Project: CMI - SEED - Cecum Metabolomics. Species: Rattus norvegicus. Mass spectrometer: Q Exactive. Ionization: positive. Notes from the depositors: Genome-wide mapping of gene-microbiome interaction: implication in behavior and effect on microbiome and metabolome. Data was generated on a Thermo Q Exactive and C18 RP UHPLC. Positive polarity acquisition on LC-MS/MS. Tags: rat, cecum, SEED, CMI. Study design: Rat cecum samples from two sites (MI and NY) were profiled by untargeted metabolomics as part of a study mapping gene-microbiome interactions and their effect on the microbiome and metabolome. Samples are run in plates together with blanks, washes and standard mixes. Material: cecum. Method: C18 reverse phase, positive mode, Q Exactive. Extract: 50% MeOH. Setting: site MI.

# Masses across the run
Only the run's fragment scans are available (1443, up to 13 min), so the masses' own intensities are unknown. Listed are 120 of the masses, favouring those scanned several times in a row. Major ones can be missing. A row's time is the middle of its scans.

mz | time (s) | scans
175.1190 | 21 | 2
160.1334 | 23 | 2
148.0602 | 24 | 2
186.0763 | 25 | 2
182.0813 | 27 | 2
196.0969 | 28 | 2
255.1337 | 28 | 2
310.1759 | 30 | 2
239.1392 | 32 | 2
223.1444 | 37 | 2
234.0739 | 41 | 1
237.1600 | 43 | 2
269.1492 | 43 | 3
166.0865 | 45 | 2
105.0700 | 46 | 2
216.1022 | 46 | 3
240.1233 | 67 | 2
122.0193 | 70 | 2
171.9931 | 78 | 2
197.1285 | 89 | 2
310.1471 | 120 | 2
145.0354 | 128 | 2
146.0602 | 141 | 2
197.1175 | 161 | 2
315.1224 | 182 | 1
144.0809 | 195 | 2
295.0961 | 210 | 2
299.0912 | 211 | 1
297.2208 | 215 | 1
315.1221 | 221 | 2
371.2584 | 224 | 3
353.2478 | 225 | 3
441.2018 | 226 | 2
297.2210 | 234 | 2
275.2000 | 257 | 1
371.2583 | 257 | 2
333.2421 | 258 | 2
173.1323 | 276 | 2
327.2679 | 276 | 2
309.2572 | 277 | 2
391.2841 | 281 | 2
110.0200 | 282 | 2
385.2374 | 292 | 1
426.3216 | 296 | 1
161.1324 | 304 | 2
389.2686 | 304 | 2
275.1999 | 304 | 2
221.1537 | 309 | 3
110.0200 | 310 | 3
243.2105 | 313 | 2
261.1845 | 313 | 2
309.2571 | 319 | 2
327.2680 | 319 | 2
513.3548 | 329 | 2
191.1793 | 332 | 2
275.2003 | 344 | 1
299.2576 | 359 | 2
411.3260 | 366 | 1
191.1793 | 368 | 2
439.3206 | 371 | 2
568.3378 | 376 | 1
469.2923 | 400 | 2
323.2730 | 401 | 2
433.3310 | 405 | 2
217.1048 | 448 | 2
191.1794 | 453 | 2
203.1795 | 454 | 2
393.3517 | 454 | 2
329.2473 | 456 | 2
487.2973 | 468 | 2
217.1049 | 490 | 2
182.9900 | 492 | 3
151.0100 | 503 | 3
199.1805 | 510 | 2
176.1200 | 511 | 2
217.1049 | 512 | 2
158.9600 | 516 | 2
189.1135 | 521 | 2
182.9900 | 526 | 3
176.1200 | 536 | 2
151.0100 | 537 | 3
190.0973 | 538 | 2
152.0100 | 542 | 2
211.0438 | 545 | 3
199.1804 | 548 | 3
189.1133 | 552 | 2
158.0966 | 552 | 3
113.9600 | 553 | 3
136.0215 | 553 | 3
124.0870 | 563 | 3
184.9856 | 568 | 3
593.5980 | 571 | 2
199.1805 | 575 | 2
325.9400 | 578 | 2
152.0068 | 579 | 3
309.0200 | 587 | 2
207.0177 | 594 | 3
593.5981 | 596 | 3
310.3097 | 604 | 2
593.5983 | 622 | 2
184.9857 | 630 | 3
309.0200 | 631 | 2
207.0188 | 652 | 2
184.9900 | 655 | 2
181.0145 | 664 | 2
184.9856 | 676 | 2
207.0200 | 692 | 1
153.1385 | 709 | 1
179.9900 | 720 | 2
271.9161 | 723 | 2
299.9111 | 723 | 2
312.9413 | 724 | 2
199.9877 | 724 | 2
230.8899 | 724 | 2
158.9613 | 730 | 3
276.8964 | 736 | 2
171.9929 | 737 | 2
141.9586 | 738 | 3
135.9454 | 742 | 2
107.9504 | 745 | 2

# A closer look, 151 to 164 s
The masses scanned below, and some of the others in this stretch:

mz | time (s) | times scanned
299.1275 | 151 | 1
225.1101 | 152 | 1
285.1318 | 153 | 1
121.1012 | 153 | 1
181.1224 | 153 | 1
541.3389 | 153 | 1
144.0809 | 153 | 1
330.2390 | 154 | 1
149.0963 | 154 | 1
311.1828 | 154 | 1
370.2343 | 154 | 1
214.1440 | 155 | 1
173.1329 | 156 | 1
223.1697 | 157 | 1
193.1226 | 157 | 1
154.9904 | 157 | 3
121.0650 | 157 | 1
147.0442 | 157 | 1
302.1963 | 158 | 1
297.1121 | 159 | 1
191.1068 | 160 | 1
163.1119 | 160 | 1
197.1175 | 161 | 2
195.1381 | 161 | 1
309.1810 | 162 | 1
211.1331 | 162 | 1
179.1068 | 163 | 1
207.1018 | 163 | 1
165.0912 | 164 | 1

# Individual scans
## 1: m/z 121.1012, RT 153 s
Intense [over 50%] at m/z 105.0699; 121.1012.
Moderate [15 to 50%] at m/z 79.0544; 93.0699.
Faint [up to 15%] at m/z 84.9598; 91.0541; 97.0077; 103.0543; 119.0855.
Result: Composition C9H13+; not identified further. Likely class: Benzene and substituted derivatives.
Peaks: 79.0544 C6H7+ loss of C3H6; 91.0541 C7H7+ loss of C2H6; 93.0699 C7H9+ loss of C2H4; 105.0699 C8H9+ loss of CH4; 121.1012 C9H13+ precursor

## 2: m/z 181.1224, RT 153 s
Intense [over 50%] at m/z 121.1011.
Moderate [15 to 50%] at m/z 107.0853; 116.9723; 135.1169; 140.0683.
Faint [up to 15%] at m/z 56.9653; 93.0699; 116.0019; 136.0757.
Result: C11H17O2+; most likely C11H16O2 as [M+H]+. No structure assigned.
Ranked candidates for C11H16O2 [M+H]+: Dihydroactinidiolide, CC1(C)CCCC2(C)OC(=O)C=C12: 30%; 5,6,7a-trimethyl-3,3a,4,7-tetrahydro-1-benzofuran-2-one, CC1=C(C)CC2(C)OC(=O)CC2C1: 8%; O=C1CC2CCCC3CCCC32O1: 5%; 6,6,8-trimethyl-2-oxabicyclo[3.3.1]non-7-en-3-one, CC1=CC(C)(C)C2CC(=O)OC1C2: 4%; 7-oxatricyclo[4.3.3.01,6]dodecan-8-one, O=C1CC23CCCCC2(CCC3)O1: 3%; not listed: 50%
Peaks: 93.0699 C7H9+ loss of C4H8O2; 107.0853 C8H11+ loss of C3H6O2; 121.1011 C9H13+ loss of C2H4O2; 135.1169 C10H15+ loss of CH2O2

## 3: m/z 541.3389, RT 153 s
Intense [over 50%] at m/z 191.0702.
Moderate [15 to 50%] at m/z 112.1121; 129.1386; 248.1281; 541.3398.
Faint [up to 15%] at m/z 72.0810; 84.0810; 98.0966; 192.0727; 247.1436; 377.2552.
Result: C30H45N4O5+; most likely C30H44N4O5 as [M+H]+. No structure assigned.
Peaks: 72.0810 C4H10N+; 84.0810 C5H10N+; 98.0966 C6H12N+; 112.1121 C7H14N+; 129.1386 C7H17N2+; 191.0702 C11H11O3+; 247.1436 C14H19N2O2+; 248.1281 C14H18NO3+; 377.2552 C20H33N4O3+ loss of C10H12O2; 541.3398 C30H45N4O5+ precursor

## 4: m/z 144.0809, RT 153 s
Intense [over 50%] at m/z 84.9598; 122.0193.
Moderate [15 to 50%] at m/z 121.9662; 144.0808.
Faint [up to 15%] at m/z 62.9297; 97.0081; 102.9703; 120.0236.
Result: Best ion formula, uncertain: C10H10N+. Possibly formed in the source. Some main peaks are unassigned, so the spectrum may be mixed.

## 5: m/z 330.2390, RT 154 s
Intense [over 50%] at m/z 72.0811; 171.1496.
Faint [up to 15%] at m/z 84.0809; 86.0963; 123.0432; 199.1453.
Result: C16H32N3O4+; most likely C16H31N3O4 as [M+H]+. No structure assigned.
Ranked candidates for C16H31N3O4 [M+H]+: Val-Val-Leu, CC(C)CC(NC(=O)C(NC(=O)C(N)C(C)C)C(C)C)C(=O)O: 29%; Val-Val-Ile, CCC(C)C(NC(=O)C(NC(=O)C(N)C(C)C)C(C)C)C(=O)O: 18%; not listed: 53%
Peaks: 72.0811 C4H10N+; 84.0809 C5H10N+; 86.0963 C5H12N+; 123.0432 C7H7O2+; 171.1496 C9H19N2O+ loss of C7H13NO3

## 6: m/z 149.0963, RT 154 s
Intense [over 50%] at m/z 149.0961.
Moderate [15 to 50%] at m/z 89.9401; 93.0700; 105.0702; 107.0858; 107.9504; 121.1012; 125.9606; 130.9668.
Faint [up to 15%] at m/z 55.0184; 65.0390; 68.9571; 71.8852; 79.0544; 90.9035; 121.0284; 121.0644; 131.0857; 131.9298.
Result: Composition C10H13O+; not identified further.
Ranked candidates for C10H14O2 [M+H-H2O]+: 4-cyclohexa-1,5-dien-1-ylbutanoic acid, O=C(O)CCCC1=CCCC=C1: 4%; not listed: 96%
Peaks: 55.0184 C3H3O+ loss of C7H10; 65.0390 C5H5+ loss of C5H8O; 79.0544 C6H7+ loss of C4H6O; 93.0700 C7H9+ loss of C3H4O; 105.0702 C8H9+ loss of C2H4O; 107.0858 C8H11+ loss of C2H2O; 121.0644 C8H9O+ loss of C2H4; 121.1012 C9H13+ loss of CO; 131.0857 C10H11+ loss of H2O; 149.0961 C10H13O+ precursor

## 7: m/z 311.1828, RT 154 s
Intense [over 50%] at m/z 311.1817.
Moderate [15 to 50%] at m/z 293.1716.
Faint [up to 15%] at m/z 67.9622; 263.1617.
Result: Composition C15H28NaO5+; not identified further.
Peaks: 263.1617 C14H24NaO3+ loss of CH4O2; 293.1716 C15H26NaO4+ loss of H2O; 311.1817 C15H28NaO5+ precursor

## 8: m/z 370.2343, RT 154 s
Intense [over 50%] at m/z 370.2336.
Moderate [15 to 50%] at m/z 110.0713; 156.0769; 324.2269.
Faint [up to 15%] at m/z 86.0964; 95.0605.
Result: Best ion formula, uncertain: C18H32N3O5+.
Peaks: 86.0964 C5H12N+; 95.0605 C5H7N2+; 110.0713 C5H8N3+; 156.0769 C6H10N3O2+; 370.2336 C18H32N3O5+ precursor

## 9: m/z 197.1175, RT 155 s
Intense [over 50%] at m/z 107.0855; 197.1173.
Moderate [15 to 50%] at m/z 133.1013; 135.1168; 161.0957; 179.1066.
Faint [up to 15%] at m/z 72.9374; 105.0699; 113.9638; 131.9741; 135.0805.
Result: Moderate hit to Loliolide, CC1(C)CC(O)CC2(C)OC(=O)C=C12; C11H16O3 as [M+H]+. The formula is firmer than the structure.
Peaks: 105.0699 C8H9+ loss of C3H8O3; 107.0855 C8H11+ loss of C3H6O3; 133.1013 C10H13+ loss of CH2O2 + H2O; 135.0805 C9H11O+ loss of C2H6O2; 135.1168 C10H15+ loss of CH2O3; 161.0957 C11H13O+ loss of 2 H2O; 179.1066 C11H15O2+ loss of H2O; 197.1173 C11H17O3+ precursor

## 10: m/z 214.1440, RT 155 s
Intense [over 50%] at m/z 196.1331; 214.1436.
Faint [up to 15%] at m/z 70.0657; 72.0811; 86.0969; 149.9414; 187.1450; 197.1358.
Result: Composition C11H20NO3+; not identified further.
Peaks: 70.0657 C4H8N+ loss of C7H12O3; 72.0811 C4H10N+ loss of C7H10O3; 86.0969 C5H12N+ loss of C6H8O3; 196.1331 C11H18NO2+ loss of H2O; 214.1436 C11H20NO3+ precursor

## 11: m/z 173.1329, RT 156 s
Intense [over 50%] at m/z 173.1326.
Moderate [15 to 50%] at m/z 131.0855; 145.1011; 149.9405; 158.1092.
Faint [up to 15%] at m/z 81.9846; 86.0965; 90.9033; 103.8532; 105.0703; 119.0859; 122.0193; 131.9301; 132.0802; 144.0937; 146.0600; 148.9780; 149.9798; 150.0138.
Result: Composition C13H17+; not identified further.
Ranked candidates: 1,4,4-trimethyl-2,3-dihydronaphthalen-1-ol, CC1(C)CCC(C)(O)c2ccccc21 as [M+H-H2O]+: 17%; 1,1,6-Trimethyl-1,2-dihydronaphthalene, Cc1ccc2c(c1)C=CCC2(C)C as [M+H]+: 6%; 2-(5,6,7,8-tetrahydronaphthalen-2-yl)propan-2-ol, CC(C)(O)c1ccc2c(c1)CCCC2 as [M+H-H2O]+: 5%; not listed: 72%
Peaks: 105.0703 C8H9+ loss of C5H8; 119.0859 C9H11+ loss of C4H6; 131.0855 C10H11+ loss of C3H6; 144.0937 C11H12+•; 145.1011 C11H13+ loss of C2H4; 158.1092 C12H14+•; 173.1326 C13H17+ precursor

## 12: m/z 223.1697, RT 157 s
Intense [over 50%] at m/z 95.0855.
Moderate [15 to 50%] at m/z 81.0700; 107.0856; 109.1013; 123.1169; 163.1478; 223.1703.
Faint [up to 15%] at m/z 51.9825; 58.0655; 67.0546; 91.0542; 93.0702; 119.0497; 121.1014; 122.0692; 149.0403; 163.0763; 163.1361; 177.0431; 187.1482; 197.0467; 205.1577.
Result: Composition C14H23O2+; not identified further.
Peaks: 67.0546 C5H7+ loss of C9H16O2; 81.0700 C6H9+ loss of C8H14O2; 91.0542 C7H7+ loss of C7H16O2; 93.0702 C7H9+ loss of C7H14O2; 95.0855 C7H11+ loss of C7H12O2; 107.0856 C8H11+ loss of C6H12O2; 109.1013 C8H13+ loss of C6H10O2; 119.0497 C8H7O+; 121.1014 C9H13+ loss of C5H10O2; 123.1169 C9H15+ loss of C5H8O2; 163.1478 C12H19+ loss of C2H4O2; 187.1482 C14H19+ loss of 2 H2O; 223.1703 C14H23O2+ precursor

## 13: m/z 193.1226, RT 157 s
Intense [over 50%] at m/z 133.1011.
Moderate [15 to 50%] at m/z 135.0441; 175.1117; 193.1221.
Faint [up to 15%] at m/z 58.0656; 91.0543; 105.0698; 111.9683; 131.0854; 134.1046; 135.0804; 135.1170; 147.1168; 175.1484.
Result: Composition C12H17O2+; not identified further.
Ranked candidates for C12H16O2 [M+H]+: CC(=O)OC1CC2CC1C1CC=CC21: 22%; C=C(C)C1C=CC2(C)OC(=O)CC2C1: 6%; not listed: 72%
Peaks: 91.0543 C7H7+ loss of C5H10O2; 105.0698 C8H9+ loss of C4H8O2; 131.0854 C10H11+ loss of C2H6O2; 133.1011 C10H13+ loss of C2H4O2; 135.0441 C8H7O2+ loss of C4H10; 135.0804 C9H11O+ loss of C3H6O; 135.1170 C10H15+ loss of C2H2O2; 147.1168 C11H15+ loss of CH2O2; 175.1117 C12H15O+ loss of H2O; 193.1221 C12H17O2+ precursor

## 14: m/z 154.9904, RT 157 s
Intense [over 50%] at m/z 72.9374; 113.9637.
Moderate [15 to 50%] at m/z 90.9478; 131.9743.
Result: Likely inorganic or metal-containing ion.

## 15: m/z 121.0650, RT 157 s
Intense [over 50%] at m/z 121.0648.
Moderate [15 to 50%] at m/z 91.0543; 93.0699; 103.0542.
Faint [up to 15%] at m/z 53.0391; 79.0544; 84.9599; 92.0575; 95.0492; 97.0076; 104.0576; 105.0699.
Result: Composition C8H9O+; not identified further. Likely class: Benzene and substituted derivatives.
Peaks: 53.0391 C4H5+ loss of C4H4O; 79.0544 C6H7+ loss of C2H2O; 91.0543 C7H7+ loss of CH2O; 93.0699 C7H9+ loss of CO; 95.0492 C6H7O+ loss of C2H2; 103.0542 C8H7+ loss of H2O; 121.0648 C8H9O+ precursor

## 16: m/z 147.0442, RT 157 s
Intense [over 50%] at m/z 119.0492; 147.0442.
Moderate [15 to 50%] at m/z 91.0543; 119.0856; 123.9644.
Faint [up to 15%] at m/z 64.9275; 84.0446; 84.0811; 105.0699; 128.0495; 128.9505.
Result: Composition C9H7O2+; not identified further.
Peaks: 91.0543 C7H7+ loss of C2O2; 119.0492 C8H7O+ loss of CO; 147.0442 C9H7O2+ precursor

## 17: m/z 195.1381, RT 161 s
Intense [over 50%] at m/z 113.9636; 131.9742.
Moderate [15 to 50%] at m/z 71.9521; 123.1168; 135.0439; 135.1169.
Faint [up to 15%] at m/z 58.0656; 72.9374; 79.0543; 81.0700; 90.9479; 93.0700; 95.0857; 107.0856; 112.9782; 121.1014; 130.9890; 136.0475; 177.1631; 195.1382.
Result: C12H19O2+; most likely C12H18O2 as [M+H]+. No structure assigned. Some main peaks are unassigned, so the spectrum may be mixed.

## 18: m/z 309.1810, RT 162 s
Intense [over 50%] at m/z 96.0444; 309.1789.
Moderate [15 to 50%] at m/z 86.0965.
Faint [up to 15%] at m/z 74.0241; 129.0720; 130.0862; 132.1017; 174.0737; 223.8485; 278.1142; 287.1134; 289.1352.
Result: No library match. Tentative formulas, best first: C16H25N2O4+, score 0.78. The first would be C16H24N2O4 as [M+H]+. Assuming C16H25N2O4+: assigned ions: 132.1017 C6H14NO2+, 130.0862 C6H12NO2+, 96.0444 C5H6NO+, 86.0965 C5H12N+, 74.0241 C2H4NO2+.

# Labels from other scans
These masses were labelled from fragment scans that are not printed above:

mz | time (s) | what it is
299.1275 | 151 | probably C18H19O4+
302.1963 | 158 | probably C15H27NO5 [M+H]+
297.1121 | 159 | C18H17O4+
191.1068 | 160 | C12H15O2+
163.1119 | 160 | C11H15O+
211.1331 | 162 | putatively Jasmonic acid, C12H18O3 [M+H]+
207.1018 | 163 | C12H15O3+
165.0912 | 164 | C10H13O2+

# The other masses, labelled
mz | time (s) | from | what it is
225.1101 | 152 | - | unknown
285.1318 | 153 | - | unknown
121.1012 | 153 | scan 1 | C9H13+
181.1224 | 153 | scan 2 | probably C11H16O2 [M+H]+
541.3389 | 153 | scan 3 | probably C30H44N4O5 [M+H]+
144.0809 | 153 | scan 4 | tentatively C10H10N+ (the spectrum may be mixed)
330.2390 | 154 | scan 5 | probably C16H31N3O4 [M+H]+
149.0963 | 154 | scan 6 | C10H13O+
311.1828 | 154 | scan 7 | C15H28NaO5+
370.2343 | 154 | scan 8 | tentatively C18H32N3O5+
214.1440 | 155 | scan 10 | C11H20NO3+
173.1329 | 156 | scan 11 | C13H17+
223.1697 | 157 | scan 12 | C14H23O2+
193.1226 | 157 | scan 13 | C12H17O2+
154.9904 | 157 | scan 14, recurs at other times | probably an inorganic or metal-containing ion (perhaps background, or a peak's tail)
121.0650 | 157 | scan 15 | C8H9O+
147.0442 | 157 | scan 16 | C9H7O2+
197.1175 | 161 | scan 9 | tentatively Loliolide or an isomer, C11H16O3 [M+H]+
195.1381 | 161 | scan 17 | probably C12H18O2 [M+H]+ (the spectrum may be mixed)
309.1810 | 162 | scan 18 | unknown
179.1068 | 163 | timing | probably [M+H-H2O]+ of the molecule that gives 197.1175 (tentatively Loliolide or an isomer)

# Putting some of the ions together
- At 161 s, 2 masses probably come from one molecule, tentatively Loliolide or an isomer (C11H16O3): 197.1175 [M+H]+ and 179.1068 [M+H-H2O]+.